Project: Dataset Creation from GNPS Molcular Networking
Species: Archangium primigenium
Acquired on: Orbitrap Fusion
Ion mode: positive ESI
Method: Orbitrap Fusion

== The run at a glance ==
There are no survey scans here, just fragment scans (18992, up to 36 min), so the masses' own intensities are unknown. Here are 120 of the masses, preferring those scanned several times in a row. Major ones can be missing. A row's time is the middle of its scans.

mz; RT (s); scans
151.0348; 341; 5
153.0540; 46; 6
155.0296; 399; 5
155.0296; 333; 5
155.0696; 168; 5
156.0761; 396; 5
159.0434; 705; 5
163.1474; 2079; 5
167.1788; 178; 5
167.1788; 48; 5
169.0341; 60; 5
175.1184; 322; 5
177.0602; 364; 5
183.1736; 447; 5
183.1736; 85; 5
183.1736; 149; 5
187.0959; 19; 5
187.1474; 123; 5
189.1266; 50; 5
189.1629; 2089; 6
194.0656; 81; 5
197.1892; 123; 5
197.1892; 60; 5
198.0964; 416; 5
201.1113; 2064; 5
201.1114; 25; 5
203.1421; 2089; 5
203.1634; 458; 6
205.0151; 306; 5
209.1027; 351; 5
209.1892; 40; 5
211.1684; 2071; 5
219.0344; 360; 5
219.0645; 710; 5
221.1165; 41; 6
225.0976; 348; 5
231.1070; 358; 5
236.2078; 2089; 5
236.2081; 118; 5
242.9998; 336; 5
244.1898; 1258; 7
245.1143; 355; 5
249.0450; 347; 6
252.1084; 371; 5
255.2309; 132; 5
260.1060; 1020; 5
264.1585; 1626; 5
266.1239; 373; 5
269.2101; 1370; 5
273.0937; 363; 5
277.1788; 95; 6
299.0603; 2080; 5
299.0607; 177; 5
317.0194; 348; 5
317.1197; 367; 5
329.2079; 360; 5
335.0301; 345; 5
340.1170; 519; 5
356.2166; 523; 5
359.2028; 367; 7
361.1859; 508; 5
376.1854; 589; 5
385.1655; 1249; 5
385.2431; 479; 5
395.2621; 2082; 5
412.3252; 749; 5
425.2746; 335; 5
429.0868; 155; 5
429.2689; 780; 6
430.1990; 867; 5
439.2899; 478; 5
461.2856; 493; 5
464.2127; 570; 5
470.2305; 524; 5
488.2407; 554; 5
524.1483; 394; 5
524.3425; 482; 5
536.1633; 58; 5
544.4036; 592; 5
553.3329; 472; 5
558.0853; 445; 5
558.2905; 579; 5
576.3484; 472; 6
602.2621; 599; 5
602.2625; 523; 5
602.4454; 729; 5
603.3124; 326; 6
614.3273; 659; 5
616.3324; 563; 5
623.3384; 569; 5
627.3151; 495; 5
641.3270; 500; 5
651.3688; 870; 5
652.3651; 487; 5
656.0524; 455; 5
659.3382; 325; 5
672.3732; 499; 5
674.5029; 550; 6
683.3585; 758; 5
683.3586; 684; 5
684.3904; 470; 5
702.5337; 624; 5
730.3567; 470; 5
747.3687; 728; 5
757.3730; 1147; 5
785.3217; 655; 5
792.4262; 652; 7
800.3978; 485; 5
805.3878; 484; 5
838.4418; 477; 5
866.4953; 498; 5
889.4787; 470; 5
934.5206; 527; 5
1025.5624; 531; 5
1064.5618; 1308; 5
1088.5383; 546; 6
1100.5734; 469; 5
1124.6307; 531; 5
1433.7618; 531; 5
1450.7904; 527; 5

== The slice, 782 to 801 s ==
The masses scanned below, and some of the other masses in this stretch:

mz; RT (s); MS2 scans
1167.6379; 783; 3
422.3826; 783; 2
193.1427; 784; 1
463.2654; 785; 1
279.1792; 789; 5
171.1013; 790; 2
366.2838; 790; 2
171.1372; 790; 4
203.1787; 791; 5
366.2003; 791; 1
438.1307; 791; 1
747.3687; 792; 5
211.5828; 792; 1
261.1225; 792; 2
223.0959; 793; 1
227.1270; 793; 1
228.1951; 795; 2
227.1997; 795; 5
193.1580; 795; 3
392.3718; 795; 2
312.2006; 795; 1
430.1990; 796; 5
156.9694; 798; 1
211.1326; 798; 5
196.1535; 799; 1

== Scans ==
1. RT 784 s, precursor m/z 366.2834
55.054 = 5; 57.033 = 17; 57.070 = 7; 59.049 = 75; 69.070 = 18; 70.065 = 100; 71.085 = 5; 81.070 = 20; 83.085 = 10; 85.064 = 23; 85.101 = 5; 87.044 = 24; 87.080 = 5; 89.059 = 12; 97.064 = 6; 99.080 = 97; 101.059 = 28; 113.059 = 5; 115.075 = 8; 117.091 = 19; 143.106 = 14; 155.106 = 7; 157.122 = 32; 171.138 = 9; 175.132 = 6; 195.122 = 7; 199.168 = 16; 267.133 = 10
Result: The ion is C18H40NO6+.
Peak formulas, by exact mass: 199.168: C12H23O2+ | 195.122: C8H19O5+ (loss of C10H21NO) | 175.132: C9H19O3+ (loss of C9H21NO3) | 171.138: C10H19O2+ | 157.122: C9H17O2+ | 155.106: C9H15O2+ | 143.106: C8H15O2+ | 117.091: C6H13O2+ | 115.075: C6H11O2+ | 113.059: C6H9O2+ | 101.059: C5H9O2+ | 99.080: C6H11O+ | 97.064: C6H9O+ | 89.059: C4H9O2+ | 87.080: C5H11O+ | 87.044: C4H7O2+ | 85.101: C6H13+ | 85.064: C5H9O+ | 83.085: C6H11+ | 81.070: C6H9+ | 71.085: C5H11+ | 69.070: C5H9+ | 59.049: C3H7O+ | 57.070: C4H9+ | 57.033: C3H5O+ | 55.054: C4H7+

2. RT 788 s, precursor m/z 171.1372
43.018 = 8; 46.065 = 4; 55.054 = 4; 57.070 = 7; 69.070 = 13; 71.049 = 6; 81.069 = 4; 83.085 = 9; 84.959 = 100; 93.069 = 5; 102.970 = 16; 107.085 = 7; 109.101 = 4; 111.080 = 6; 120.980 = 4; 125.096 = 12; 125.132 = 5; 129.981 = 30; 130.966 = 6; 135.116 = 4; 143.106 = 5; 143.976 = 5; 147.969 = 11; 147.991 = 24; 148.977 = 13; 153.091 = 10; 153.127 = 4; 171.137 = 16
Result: Ion C10H19O2+, likely [M+H]+ of C10H18O2; structure open. Much of the strong signal is not assigned to this ion.

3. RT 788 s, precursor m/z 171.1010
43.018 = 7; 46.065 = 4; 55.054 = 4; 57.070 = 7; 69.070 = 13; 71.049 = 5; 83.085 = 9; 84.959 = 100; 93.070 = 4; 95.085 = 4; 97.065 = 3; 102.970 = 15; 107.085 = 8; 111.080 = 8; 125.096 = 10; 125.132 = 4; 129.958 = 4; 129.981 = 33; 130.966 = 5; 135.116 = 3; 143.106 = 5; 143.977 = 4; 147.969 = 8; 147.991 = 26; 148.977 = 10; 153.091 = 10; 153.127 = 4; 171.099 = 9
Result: The ion is C9H15O3+. Another ion of the same compound would help confirm this. Much of the strong signal is not assigned to this ion.

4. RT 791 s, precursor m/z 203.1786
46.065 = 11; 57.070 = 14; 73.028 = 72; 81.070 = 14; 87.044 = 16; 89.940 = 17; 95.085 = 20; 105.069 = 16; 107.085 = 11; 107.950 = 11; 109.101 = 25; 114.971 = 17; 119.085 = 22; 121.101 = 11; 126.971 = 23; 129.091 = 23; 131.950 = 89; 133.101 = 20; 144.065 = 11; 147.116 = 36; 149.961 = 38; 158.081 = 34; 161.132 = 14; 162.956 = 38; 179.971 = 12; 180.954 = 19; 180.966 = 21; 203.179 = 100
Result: The ion is C15H23+. Much of the strong signal is not assigned to this ion.

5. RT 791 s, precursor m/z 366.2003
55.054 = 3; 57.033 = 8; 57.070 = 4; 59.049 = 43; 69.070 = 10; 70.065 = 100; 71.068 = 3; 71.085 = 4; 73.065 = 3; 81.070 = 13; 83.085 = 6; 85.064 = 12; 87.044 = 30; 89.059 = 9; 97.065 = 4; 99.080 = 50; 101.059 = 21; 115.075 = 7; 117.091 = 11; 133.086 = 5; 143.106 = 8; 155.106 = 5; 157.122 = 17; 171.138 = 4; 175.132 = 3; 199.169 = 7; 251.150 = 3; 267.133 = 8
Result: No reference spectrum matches. Formula candidates: C18H28N3O5+, score 0.21. Small ions: 157.122 C9H17O2+, 143.106 C8H15O2+, 117.091 C6H13O2+, 115.075 C6H11O2+, 101.059 C5H9O2+, 99.080 C6H11O+, 89.059 C4H9O2+, 87.044 C4H7O2+, 85.064 C5H9O+, 83.085 C6H11+, 81.070 C6H9+, 70.065 C4H8N+, 69.070 C5H9+, 59.049 C3H7O+, 57.033 C3H5O+.

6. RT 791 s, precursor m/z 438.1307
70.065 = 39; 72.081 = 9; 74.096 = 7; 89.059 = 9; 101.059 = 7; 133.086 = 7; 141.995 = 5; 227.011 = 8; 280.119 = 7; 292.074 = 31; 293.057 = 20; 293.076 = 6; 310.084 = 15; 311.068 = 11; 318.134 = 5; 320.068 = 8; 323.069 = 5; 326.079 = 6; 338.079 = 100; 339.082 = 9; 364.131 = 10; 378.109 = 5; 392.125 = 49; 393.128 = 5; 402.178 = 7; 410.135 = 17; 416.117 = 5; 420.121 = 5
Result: Ion formula probably C19H24N3O7S+.
Peak formulas, by exact mass: 420.121: C19H22N3O6S+ (loss of H2O) | 392.125: C18H22N3O5S+ (loss of CH2O2) | 364.131: C17H22N3O4S+ (loss of C2H2O3) | 338.079: C14H16N3O5S+ (loss of C5H8O2) | 326.079: C13H16N3O5S+ (loss of C6H8O2) | 323.069: C14H15N2O5S+ (loss of C5H9NO2) | 320.068: C14H14N3O4S+ (loss of C5H10O3) | 311.068: C13H15N2O5S+ (loss of C6H9NO2) | 310.084: C13H16N3O4S+ (loss of C6H8O3) | 293.057: C13H13N2O4S+ (loss of C6H11NO3) | 292.074: C13H14N3O3S+ (loss of C6H10O4) | 227.011: C8H7N2O4S+ | 141.995: C5H4NO2S+ | 133.086: C6H13O3+ | 101.059: C5H9O2+ | 89.059: C4H9O2+ | 74.096: C4H12N+ | 72.081: C4H10N+ | 70.065: C4H8N+

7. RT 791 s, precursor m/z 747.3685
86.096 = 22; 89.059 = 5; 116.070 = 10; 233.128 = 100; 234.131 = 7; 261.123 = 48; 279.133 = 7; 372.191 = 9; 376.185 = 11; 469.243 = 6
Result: Ion C39H51N6O9+, likely [M+H]+ of C39H50N6O9; structure open.
Peak formulas, by exact mass: 376.185: C19H26N3O5+ | 372.191: C20H26N3O4+ | 279.133: C14H19N2O4+ | 261.123: C14H17N2O3+ | 233.128: C13H17N2O2+ | 116.070: C5H10NO2+ | 86.096: C5H12N+

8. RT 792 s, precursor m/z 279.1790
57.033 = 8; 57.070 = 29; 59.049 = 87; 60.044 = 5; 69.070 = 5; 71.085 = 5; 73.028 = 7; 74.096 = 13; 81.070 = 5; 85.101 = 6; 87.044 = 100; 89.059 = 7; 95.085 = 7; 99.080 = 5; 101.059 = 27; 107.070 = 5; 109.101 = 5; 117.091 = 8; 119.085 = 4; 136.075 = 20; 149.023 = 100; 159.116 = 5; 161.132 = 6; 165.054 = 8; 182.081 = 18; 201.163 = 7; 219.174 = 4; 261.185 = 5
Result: The ion is C13H27O6+.
Peak formulas, by exact mass: 161.132: C12H17+ | 159.116: C12H15+ | 119.085: C9H11+ | 117.091: C6H13O2+ (loss of C7H14O4) | 109.101: C8H13+ | 107.070: C4H11O3+ (loss of C9H16O3) | 101.059: C5H9O2+ (loss of C8H18O4) | 99.080: C6H11O+ (loss of C7H16O5) | 95.085: C7H11+ | 89.059: C4H9O2+ (loss of C9H18O4) | 87.044: C4H7O2+ (loss of C9H20O4) | 85.101: C6H13+ (loss of C7H14O6) | 81.070: C6H9+ | 73.028: C3H5O2+ | 71.085: C5H11+ | 69.070: C5H9+ | 59.049: C3H7O+ | 57.070: C4H9+ | 57.033: C3H5O+

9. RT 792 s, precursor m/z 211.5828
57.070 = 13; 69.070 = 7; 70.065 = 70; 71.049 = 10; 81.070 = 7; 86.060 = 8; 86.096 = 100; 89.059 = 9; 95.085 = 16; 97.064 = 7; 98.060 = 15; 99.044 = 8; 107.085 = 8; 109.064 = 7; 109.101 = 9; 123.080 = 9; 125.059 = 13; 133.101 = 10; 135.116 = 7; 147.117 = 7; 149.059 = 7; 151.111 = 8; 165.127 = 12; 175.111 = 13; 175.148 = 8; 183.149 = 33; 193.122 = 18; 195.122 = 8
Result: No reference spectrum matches. Formula: undetermined.

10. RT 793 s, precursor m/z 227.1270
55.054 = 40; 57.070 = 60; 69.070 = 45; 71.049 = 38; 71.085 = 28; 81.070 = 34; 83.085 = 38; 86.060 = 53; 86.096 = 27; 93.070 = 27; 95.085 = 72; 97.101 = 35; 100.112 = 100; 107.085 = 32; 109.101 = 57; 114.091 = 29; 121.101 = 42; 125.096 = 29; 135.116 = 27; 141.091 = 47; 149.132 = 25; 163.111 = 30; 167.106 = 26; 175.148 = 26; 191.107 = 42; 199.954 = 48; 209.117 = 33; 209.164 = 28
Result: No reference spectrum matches. Formula: undetermined. Losses from the precursor: H2O to 209.117, 2 H2O to 191.107, C5H8O4 to 95.085, C6H10O4 to 81.070. Small ions: 167.106 C10H15O2+, 163.111 C11H15O+, 149.132 C11H17+, 141.091 C8H13O2+, 135.116 C10H15+, 125.096 C8H13O+, 121.101 C9H13+, 109.101 C8H13+, 107.085 C8H11+, 97.101 C7H13+, 95.085 C7H11+, 93.070 C7H9+, 86.096 C5H12N+, 83.085 C6H11+, 81.070 C6H9+, 71.085 C5H11+, 71.049 C4H7O+, 69.070 C5H9+, 57.070 C4H9+, 55.054 C4H7+.

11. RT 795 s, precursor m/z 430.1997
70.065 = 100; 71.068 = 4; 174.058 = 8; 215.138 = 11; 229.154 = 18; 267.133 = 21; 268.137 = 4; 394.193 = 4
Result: Ion C19H32N3O6S+, likely [M+H]+ of C19H31N3O6S; structure open.
Peak formulas, by exact mass: 267.133: C13H19N2O4+ (loss of C6H13NO2S) | 229.154: C11H21N2O3+ | 215.138: C10H19N2O3+ | 174.058: C7H12NO2S+ | 70.065: C4H8N+

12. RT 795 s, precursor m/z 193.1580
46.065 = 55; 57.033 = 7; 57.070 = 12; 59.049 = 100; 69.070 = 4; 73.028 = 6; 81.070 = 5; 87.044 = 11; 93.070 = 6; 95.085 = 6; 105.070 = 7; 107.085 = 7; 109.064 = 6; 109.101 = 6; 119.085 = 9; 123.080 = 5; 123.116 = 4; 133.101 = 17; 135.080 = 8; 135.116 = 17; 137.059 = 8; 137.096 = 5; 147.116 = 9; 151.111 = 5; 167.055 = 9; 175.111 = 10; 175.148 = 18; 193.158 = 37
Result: The ion is C13H21O+.
Peak formulas, by exact mass: 193.158: C13H21O+ (precursor) | 175.148: C13H19+ (loss of H2O) | 151.111: C10H15O+ (loss of C3H6) | 147.116: C11H15+ (loss of C2H6O) | 137.096: C9H13O+ (loss of C4H8) | 135.116: C10H15+ (loss of C3H6O) | 135.080: C9H11O+ (loss of C4H10) | 133.101: C10H13+ (loss of C3H8O) | 123.116: C9H15+ (loss of C4H6O) | 123.080: C8H11O+ (loss of C5H10) | 119.085: C9H11+ (loss of C4H10O) | 109.101: C8H13+ (loss of C5H8O) | 109.064: C7H9O+ (loss of C6H12) | 107.085: C8H11+ (loss of C5H10O) | 105.070: C8H9+ (loss of C5H12O) | 95.085: C7H11+ (loss of C6H10O) | 93.070: C7H9+ (loss of C6H12O) | 81.070: C6H9+ (loss of C7H12O) | 69.070: C5H9+ (loss of C8H12O) | 59.049: C3H7O+ (loss of C10H14) | 57.070: C4H9+ (loss of C9H12O) | 57.033: C3H5O+ (loss of C10H16)

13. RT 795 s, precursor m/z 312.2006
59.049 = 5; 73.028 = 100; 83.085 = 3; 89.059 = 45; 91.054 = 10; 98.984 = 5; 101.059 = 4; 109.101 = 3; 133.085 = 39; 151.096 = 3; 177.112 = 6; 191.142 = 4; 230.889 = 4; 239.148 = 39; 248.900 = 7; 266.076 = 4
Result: Ion C13H30NO7+, likely [M+NH4]+ of C13H26O7; structure open.
Peak formulas, by exact mass: 239.148: C10H23O6+ (loss of C3H7NO) | 177.112: C8H17O4+ (loss of C5H13NO3) | 133.085: C6H13O3+ (loss of C7H17NO4) | 101.059: C5H9O2+ | 91.054: C7H7+ | 89.059: C4H9O2+ | 73.028: C3H5O2+ | 59.049: C3H7O+

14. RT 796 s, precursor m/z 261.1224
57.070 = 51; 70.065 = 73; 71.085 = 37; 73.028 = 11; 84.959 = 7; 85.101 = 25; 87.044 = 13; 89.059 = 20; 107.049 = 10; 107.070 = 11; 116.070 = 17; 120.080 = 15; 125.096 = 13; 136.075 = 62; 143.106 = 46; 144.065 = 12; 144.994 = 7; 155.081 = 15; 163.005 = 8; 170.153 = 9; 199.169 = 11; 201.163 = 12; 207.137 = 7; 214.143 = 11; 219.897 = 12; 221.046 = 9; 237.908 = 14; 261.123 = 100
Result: [M+H]+ of C14H16N2O3; probably cyclo(tyrosyl-prolyl), O=C1NC(Cc2ccc(O)cc2)C(=O)N2CCCC12 or a near isomer.
Peak formulas, by exact mass: 261.123: C14H17N2O3+ (precursor) | 155.081: C7H11N2O2+ (loss of C7H6O) | 144.065: C6H10NO3+ (loss of C8H7N) | 136.075: C8H10NO+ (loss of C6H7NO2) | 125.096: C8H13O+ (loss of C6H4N2O2) | 120.080: C8H10N+ (loss of C6H7NO3) | 116.070: C5H10NO2+ (loss of C9H7NO) | 107.070: C4H11O3+ (loss of C10H6N2) | 107.049: C7H7O+ (loss of C7H10N2O2) | 87.044: C4H7O2+ (loss of C10H10N2O) | 85.101: C6H13+ (loss of C8H4N2O3) | 73.028: C3H5O2+ (loss of C11H12N2O) | 71.085: C5H11+ (loss of C9H6N2O3) | 70.065: C4H8N+ (loss of C10H9NO3) | 57.070: C4H9+

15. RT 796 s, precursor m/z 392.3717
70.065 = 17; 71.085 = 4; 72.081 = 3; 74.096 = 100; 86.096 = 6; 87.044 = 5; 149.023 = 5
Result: Ion formula probably C22H50NO4+. This spectrum alone may not be enough to confirm it.
Peak formulas, by exact mass: 87.044: C4H7O2+ | 71.085: C5H11+

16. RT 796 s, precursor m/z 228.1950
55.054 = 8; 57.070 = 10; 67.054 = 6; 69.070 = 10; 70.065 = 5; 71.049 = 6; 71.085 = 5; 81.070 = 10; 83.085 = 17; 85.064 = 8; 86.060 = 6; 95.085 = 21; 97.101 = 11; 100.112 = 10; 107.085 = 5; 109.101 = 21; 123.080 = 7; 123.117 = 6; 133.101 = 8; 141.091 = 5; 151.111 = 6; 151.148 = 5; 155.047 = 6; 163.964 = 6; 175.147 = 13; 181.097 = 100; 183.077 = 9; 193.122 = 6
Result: Ion C13H26NO2+, likely [M+NH4]+ of C13H22O2; structure open.
Peak formulas, by exact mass: 175.147: C13H19+ (loss of 2 H2O + NH3) | 151.148: C11H19+ (loss of C2H7NO2) | 151.111: C10H15O+ | 141.091: C8H13O2+ (loss of C5H13N) | 133.101: C10H13+ | 123.117: C9H15+ (loss of C4H11NO2) | 123.080: C8H11O+ | 109.101: C8H13+ (loss of C5H13NO2) | 107.085: C8H11+ | 97.101: C7H13+ (loss of C6H13NO2) | 95.085: C7H11+ (loss of C6H15NO2) | 85.064: C5H9O+ (loss of C8H17NO) | 83.085: C6H11+ (loss of C7H15NO2) | 81.070: C6H9+ (loss of C7H17NO2) | 71.085: C5H11+ (loss of C8H15NO2) | 71.049: C4H7O+ (loss of C9H19NO) | 69.070: C5H9+ (loss of C8H17NO2) | 67.054: C5H7+ (loss of C8H19NO2) | 57.070: C4H9+ (loss of C9H17NO2) | 55.054: C4H7+ (loss of C9H19NO2)

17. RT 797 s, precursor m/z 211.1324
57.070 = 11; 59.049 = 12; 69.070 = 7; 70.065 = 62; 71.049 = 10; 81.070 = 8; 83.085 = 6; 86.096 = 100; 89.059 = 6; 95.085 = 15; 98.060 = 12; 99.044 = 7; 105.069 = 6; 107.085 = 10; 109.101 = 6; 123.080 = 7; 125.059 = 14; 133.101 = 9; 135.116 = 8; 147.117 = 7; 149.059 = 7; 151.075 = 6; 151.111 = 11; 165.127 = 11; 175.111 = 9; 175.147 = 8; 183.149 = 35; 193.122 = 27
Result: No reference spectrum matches. Formula: undetermined. Losses from the precursor: H2O to 193.122, CH2O2 to 165.127, C2H4O2 to 151.111. Small ions: 165.127 C11H17O+, 151.111 C10H15O+, 151.075 C9H11O2+, 147.117 C11H15+, 135.116 C10H15+, 133.101 C10H13+, 125.059 C7H9O2+, 123.080 C8H11O+, 109.101 C8H13+, 107.085 C8H11+, 105.069 C8H9+, 99.044 C5H7O2+, 95.085 C7H11+, 89.059 C4H9O2+, 86.096 C5H12N+, 83.085 C6H11+, 81.070 C6H9+, 71.049 C4H7O+, 69.070 C5H9+, 59.049 C3H7O+, 57.070 C4H9+.

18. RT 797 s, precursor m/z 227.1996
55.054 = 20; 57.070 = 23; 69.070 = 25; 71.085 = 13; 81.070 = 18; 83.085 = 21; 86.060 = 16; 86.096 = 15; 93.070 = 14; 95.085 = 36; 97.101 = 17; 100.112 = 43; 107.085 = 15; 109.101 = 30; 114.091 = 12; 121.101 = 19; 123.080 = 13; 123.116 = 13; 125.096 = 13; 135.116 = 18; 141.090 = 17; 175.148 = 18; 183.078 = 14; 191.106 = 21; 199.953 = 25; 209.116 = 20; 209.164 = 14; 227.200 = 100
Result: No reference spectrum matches. Formula: undetermined. Small ions: 141.090 C8H13O2+, 125.096 C8H13O+, 123.116 C9H15+, 109.101 C8H13+, 97.101 C7H13+, 95.085 C7H11+, 83.085 C6H11+, 81.070 C6H9+, 71.085 C5H11+, 69.070 C5H9+, 57.070 C4H9+, 55.054 C4H7+.

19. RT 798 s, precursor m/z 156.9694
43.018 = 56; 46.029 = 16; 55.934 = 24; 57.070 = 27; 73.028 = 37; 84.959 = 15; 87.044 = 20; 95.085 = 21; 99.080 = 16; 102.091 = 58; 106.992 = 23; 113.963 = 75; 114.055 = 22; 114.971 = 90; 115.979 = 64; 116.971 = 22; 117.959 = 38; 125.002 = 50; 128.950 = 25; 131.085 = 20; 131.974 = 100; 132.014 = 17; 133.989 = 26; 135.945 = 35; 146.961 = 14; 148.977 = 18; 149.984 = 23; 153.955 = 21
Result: Probably not a sample metabolite as such: iron adduct ion, FeC3H5N2O2+.

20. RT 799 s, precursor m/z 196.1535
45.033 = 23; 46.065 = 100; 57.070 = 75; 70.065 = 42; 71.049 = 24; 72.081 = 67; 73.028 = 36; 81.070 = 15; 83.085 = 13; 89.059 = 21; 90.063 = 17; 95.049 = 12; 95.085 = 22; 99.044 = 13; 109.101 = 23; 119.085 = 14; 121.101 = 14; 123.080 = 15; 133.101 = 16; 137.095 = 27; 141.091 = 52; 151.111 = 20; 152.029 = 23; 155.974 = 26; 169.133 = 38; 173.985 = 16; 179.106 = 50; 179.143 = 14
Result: Ion formula probably C8H22NO4+. This spectrum alone may not be enough to confirm it.
Peak formulas, by exact mass: 99.044: C5H7O2+ | 95.085: C7H11+ | 95.049: C6H7O+ | 89.059: C4H9O2+ | 83.085: C6H11+ | 81.070: C6H9+ | 73.028: C3H5O2+ | 71.049: C4H7O+ | 57.070: C4H9+ | 45.033: C2H5O+

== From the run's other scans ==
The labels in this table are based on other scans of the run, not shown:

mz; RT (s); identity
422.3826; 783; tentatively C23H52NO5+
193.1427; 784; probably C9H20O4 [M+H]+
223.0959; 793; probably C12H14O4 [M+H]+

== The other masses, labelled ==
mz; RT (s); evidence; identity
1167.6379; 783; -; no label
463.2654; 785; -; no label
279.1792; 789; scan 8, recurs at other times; C13H27O6+ (perhaps background, or a peak's tail)
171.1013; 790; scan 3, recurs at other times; probably C9H15O3+ (the spectrum may be mixed) (perhaps background, or a peak's tail)
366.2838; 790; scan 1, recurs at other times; C18H40NO6+ (perhaps background, or a peak's tail)
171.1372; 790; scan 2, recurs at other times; probably C10H18O2 [M+H]+ (the spectrum may be mixed) (perhaps background, or a peak's tail)
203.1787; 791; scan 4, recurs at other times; probably C15H23+ (the spectrum may be mixed) (perhaps background, or a peak's tail)
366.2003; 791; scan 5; no label
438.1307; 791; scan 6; tentatively C19H24N3O7S+
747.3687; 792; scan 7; probably C39H50N6O9 [M+H]+
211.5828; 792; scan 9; no label
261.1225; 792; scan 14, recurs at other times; likely cyclo(tyrosyl-prolyl) or an isomer, C14H16N2O3 [M+H]+ (perhaps background, or a peak's tail)
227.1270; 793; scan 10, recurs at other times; no label (perhaps background, or a peak's tail)
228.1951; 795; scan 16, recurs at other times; probably C13H22O2 [M+NH4]+ (perhaps background, or a peak's tail)
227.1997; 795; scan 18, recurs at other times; no label (perhaps background, or a peak's tail)
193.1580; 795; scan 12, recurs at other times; C13H21O+ (perhaps background, or a peak's tail)
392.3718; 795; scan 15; tentatively C22H50NO4+
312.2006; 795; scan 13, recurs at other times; probably C13H26O7 [M+NH4]+ (perhaps background, or a peak's tail)
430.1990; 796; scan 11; probably C19H31N3O6S [M+H]+
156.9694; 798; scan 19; probably an iron adduct ion
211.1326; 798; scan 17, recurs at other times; no label (perhaps background, or a peak's tail)
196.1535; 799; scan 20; tentatively C8H22NO4+